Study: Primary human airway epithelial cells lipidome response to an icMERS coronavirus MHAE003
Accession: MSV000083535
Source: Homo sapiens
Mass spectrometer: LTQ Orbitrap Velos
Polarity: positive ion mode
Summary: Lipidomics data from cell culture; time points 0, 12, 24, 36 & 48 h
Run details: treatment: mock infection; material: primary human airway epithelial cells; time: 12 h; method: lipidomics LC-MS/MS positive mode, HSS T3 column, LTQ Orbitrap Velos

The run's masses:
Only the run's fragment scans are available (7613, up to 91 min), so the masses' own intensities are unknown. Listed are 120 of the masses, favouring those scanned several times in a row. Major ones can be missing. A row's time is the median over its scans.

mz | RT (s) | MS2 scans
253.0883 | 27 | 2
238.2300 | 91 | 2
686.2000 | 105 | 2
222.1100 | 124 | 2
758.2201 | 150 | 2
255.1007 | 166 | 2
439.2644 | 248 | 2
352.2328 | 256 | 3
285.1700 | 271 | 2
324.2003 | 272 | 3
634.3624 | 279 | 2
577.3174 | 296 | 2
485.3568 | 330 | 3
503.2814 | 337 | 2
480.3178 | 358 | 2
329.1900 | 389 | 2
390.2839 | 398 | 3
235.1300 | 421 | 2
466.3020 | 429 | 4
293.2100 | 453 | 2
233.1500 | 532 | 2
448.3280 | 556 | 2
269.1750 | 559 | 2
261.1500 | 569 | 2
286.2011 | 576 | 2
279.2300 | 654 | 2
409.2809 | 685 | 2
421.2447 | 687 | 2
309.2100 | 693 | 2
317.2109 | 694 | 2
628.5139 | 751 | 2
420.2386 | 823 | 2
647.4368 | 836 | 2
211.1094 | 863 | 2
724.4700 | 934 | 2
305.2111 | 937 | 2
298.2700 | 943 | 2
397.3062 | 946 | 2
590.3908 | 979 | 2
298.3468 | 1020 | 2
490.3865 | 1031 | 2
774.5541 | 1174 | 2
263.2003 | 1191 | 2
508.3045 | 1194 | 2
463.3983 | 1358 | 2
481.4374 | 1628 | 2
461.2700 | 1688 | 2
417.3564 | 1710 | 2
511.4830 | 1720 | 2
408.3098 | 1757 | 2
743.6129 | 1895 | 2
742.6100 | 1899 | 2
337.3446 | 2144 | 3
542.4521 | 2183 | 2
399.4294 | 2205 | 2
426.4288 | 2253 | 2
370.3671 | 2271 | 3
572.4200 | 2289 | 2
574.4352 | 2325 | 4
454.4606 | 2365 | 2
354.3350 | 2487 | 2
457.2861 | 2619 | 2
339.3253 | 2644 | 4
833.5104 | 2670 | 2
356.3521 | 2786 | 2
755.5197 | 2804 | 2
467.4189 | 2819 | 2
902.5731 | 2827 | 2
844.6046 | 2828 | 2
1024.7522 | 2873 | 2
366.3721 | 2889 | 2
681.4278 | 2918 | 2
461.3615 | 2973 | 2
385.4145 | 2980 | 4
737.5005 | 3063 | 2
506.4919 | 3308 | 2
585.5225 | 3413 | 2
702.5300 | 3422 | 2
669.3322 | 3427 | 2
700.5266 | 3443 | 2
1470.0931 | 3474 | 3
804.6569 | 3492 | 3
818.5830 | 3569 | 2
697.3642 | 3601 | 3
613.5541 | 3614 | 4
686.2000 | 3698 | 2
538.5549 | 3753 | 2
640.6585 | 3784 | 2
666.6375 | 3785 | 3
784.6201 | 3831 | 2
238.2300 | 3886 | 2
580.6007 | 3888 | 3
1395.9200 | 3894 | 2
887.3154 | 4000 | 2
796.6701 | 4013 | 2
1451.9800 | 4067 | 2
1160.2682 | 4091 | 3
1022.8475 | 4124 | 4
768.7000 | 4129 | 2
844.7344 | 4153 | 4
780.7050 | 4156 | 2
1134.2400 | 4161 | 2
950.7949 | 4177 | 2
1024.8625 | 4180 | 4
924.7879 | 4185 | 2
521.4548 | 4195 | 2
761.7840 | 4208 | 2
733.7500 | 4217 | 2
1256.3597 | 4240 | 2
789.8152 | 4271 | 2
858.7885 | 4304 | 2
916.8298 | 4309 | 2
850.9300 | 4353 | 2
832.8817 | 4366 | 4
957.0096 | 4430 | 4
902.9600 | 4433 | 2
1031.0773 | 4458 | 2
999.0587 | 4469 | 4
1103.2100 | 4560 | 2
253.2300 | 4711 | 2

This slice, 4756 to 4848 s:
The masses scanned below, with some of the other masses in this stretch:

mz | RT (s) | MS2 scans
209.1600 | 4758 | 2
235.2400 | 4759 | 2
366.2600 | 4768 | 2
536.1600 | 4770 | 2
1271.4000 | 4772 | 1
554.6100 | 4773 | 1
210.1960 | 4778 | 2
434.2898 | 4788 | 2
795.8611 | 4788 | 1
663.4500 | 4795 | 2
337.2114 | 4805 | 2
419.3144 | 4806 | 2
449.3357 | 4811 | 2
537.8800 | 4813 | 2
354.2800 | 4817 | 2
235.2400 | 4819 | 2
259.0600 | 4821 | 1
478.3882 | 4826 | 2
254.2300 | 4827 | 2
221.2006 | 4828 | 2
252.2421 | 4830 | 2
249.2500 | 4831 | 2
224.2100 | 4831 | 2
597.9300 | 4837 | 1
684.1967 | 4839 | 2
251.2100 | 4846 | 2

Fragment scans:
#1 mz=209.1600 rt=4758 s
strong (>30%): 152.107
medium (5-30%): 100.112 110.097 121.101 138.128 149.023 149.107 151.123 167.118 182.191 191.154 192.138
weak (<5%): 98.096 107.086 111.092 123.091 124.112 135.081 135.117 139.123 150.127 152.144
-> Formula: undetermined. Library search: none.

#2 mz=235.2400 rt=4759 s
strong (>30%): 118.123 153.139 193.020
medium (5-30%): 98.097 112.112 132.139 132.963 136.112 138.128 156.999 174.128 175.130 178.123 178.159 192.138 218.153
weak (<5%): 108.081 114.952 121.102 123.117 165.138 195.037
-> Possibly a dimer of the ion at 118.123. Fragments with one fitting formula: 132.139 C7H18NO+, 118.123 C6H16NO+. Formula: undetermined. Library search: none.

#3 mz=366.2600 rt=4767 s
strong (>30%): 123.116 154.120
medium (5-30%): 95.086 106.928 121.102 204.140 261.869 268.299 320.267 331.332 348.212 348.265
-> Fragments with one fitting formula: 121.102 C9H13+, 95.086 C7H11+. Formula: undetermined. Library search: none.

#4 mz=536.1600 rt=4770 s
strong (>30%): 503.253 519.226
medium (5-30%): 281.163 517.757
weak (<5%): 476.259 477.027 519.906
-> Likely siloxane background ion. A better scan would help confirm this. (p = 0.93)

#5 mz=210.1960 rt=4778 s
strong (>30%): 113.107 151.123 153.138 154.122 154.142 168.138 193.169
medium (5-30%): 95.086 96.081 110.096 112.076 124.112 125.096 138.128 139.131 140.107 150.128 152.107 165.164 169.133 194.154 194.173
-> Ion C12H24N3+, likely [M+H]+ of C12H23N3; structure open. A better scan would help confirm this. (p = 0.79).
Peak assignments: m/z 95.086 C7H11+; m/z 96.081 C6H10N+; m/z 110.096 C7H12N+; m/z 113.107 C6H13N2+; m/z 124.112 C8H14N+; m/z 138.128 C9H16N+; m/z 150.128 C10H16N+; m/z 151.123 C9H15N2+; m/z 153.138 C9H17N2+; m/z 193.169 C12H21N2+

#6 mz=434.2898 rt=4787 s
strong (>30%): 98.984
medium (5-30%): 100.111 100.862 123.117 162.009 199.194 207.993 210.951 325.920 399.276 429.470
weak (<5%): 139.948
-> Tentative composition C25H40NO5+. A better scan would help confirm this.

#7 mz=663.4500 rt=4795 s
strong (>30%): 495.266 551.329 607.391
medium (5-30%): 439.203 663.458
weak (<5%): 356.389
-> [M+H]+ of C42H63O4P, probably Tris(2,4-di-tert-butylphenyl)phosphate, CC(C)(C)c1ccc(OP(=O)(Oc2ccc(C(C)(C)C)cc2C(C)(C)C)Oc2ccc(C(C)(C)C)cc2C(C)(C)C)c(C(C)(C)C)c1. (p = 0.80). Class: Organic phosphoric acids and derivatives.
Peak assignments: m/z 439.203 C26H32O4P+; m/z 495.266 C30H40O4P+; m/z 551.329 C34H48O4P+; m/z 607.391 C38H56O4P+; m/z 663.458 C42H64O4P+ (precursor)
Ranked candidates for C42H63O4P [M+H]+: Tris(2,4-di-tert-butylphenyl)phosphate, CC(C)(C)c1ccc(OP(=O)(Oc2ccc(C(C)(C)C)cc2C(C)(C)C)Oc2ccc(C(C)(C)C)cc2C(C)(C)C)c(C(C)(C)C)c1, p=80%; tris(3,5-ditert-butylphenyl) phosphate, CC(C)(C)c1cc(OP(=O)(Oc2cc(C(C)(C)C)cc(C(C)(C)C)c2)Oc2cc(C(C)(C)C)cc(C(C)(C)C)c2)cc(C(C)(C)C)c1, p=4%; not listed, p=16%

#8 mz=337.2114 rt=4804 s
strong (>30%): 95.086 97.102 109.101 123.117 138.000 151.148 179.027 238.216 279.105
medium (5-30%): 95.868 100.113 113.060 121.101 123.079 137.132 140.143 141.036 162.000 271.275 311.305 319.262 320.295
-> Fragments with one fitting formula: 151.148 C11H19+, 140.143 C9H18N+, 123.117 C9H15+, 121.101 C9H13+, 109.101 C8H13+, 100.113 C6H14N+, 97.102 C7H13+, 95.086 C7H11+. Formula: undetermined. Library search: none.

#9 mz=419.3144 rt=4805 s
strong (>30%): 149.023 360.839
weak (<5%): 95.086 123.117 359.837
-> Ion C26H43O4+, likely [M+H]+ of C26H42O4; structure open. Much of the strong signal is not assigned to this ion.

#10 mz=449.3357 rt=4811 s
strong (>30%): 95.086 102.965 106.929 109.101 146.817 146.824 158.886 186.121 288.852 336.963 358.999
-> Tentative composition C26H45N2O4+. A better scan would help confirm this.

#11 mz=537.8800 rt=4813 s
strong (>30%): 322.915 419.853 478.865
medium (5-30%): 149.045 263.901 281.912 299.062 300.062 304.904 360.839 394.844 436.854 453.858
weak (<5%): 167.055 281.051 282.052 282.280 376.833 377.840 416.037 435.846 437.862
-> Likely inorganic or metal-containing ion. (p = 0.80)

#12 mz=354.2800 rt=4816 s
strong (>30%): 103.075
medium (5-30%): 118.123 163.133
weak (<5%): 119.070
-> Fragments with one fitting formula: 163.133 C8H19O3+, 118.123 C6H16NO+. Formula: undetermined. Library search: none.

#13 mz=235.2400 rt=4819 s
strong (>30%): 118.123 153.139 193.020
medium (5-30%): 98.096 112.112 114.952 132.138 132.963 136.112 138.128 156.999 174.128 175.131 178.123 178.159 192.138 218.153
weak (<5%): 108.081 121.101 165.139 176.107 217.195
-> Possibly a dimer of the ion at 118.123. Fragments with one fitting formula: 118.123 C6H16NO+. Formula: undetermined. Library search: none.

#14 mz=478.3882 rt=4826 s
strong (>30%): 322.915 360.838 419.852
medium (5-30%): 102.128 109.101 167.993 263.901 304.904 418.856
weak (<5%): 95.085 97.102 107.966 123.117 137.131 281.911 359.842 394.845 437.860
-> Fragments with one fitting formula: 109.101 C8H13+, 102.128 C6H16N+. Formula: undetermined. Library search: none.

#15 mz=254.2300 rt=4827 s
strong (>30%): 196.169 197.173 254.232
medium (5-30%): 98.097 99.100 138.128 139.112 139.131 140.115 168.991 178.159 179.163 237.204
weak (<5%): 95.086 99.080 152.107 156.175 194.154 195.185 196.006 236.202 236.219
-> Mass differences fit NH3 to 237.204. Formula: undetermined. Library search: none.

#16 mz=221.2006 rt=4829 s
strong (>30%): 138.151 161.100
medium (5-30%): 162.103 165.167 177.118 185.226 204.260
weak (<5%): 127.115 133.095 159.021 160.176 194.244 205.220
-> Ion formula C14H25N2+; adduct and structure open. Another ion of the same compound would help confirm this. Much of the strong signal is not assigned to this ion.

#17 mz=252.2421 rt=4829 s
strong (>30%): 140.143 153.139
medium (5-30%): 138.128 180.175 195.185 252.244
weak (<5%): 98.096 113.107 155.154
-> Ion C15H30N3+, likely [M+H]+ of C15H29N3; structure open. (p = 0.76).
Peak assignments: m/z 138.128 C9H16N+; m/z 140.143 C9H18N+; m/z 153.139 C9H17N2+; m/z 180.175 C12H22N+; m/z 195.185 C12H23N2+; m/z 252.244 C15H30N3+ (precursor)

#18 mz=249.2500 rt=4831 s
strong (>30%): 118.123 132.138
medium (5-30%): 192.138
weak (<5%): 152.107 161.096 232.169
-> Formula: undetermined. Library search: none.

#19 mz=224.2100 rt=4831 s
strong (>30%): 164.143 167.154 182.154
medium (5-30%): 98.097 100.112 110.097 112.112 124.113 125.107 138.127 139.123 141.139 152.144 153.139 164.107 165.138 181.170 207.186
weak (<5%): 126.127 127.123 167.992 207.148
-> Ion C13H26N3+, likely [M+H]+ of C13H25N3; structure open. (p = 0.87).
Peak assignments: m/z 98.097 C6H12N+; m/z 100.112 C6H14N+; m/z 110.097 C7H12N+; m/z 112.112 C7H14N+; m/z 124.113 C8H14N+; m/z 125.107 C7H13N2+; m/z 126.127 C8H16N+; m/z 127.123 C7H15N2+; m/z 138.127 C9H16N+; m/z 139.123 C8H15N2+; m/z 141.139 C8H17N2+; m/z 152.144 C10H18N+; m/z 153.139 C9H17N2+; m/z 164.143 C11H18N+; m/z 165.138 C10H17N2+; m/z 167.154 C10H19N2+; m/z 181.170 C11H21N2+; m/z 207.186 C13H23N2+
Ranked candidates for C13H25N3 [M+H]+: CC(C)C1N2CC3(C)CN1CC(C)(C2)C3N, p=11%; not listed, p=89%

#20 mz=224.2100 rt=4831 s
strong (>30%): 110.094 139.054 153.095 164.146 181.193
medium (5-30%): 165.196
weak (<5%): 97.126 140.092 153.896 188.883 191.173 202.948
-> Ion formula C13H26N3+; adduct and structure open. A better scan would help confirm this. Much of the strong signal is not assigned to this ion.

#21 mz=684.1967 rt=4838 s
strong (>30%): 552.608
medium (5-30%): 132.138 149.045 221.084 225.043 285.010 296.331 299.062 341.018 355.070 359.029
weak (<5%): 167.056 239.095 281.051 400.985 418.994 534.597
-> Likely siloxane background ion. (p = 0.95)

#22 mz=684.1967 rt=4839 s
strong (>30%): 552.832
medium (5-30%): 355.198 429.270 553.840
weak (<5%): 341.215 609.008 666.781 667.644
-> Likely siloxane background ion. A better scan would help confirm this. (p = 0.93)

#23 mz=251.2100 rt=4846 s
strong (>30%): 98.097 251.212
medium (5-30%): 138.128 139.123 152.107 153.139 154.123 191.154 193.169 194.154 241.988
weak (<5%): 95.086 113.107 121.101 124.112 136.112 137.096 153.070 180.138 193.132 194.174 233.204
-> Candidate ion formulas, none certain: C15H27N2O+ 0.77. Top candidate: [M+H]+ of C15H26N2O. If C15H27N2O+: fragments: 194.154 C12H20NO+, 193.169 C12H21N2+, 193.132 C11H17N2O+, 191.154 C12H19N2+, 180.138 C11H18NO+, 154.123 C9H16NO+, 153.139 C9H17N2+, 152.107 C9H14NO+, 139.123 C8H15N2+, 138.128 C9H16N+, 137.096 C9H13O+, 136.112 C9H14N+, 124.112 C8H14N+, 121.101 C9H13+, 113.107 C6H13N2+, 98.097 C6H12N+, 95.086 C7H11+. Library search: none.

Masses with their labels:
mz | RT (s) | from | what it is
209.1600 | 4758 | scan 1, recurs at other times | unknown (perhaps background, or a peak's tail)
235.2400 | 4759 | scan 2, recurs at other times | unknown (perhaps background, or a peak's tail)
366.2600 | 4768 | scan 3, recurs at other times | unknown (perhaps background, or a peak's tail)
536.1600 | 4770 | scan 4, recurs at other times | probably a siloxane background ion (perhaps background, or a peak's tail)
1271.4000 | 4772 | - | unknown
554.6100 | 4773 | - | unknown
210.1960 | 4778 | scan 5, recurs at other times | probably C12H23N3 [M+H]+ (perhaps background, or a peak's tail)
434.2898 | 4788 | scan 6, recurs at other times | tentatively C25H40NO5+ (perhaps background, or a peak's tail)
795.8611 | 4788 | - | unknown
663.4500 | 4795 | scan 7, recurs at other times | likely Tris(2,4-di-tert-butylphenyl)phosphate, C42H63O4P [M+H]+, usually a lab contaminant (perhaps background, or a peak's tail)
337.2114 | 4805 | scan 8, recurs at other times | unknown (perhaps background, or a peak's tail)
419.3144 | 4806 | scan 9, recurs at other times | probably C26H42O4 [M+H]+ (the spectrum may be mixed) (perhaps background, or a peak's tail)
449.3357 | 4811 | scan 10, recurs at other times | tentatively C26H45N2O4+ (perhaps background, or a peak's tail)
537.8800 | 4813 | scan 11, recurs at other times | probably an inorganic or metal-containing ion (perhaps background, or a peak's tail)
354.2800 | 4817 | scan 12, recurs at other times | unknown (perhaps background, or a peak's tail)
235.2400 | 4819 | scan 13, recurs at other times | unknown (perhaps background, or a peak's tail)
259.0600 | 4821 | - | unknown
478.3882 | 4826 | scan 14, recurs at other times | unknown (perhaps background, or a peak's tail)
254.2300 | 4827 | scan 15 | unknown
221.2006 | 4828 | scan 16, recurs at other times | probably C14H25N2+ (the spectrum may be mixed) (perhaps background, or a peak's tail)
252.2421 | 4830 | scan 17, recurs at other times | probably C15H29N3 [M+H]+ (perhaps background, or a peak's tail)
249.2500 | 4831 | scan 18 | unknown
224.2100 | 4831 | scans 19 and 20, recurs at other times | probably C13H25N3 [M+H]+ (perhaps background, or a peak's tail)
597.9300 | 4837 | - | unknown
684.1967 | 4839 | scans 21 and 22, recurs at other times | probably a siloxane background ion (perhaps background, or a peak's tail)
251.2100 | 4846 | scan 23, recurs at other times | unknown (perhaps background, or a peak's tail)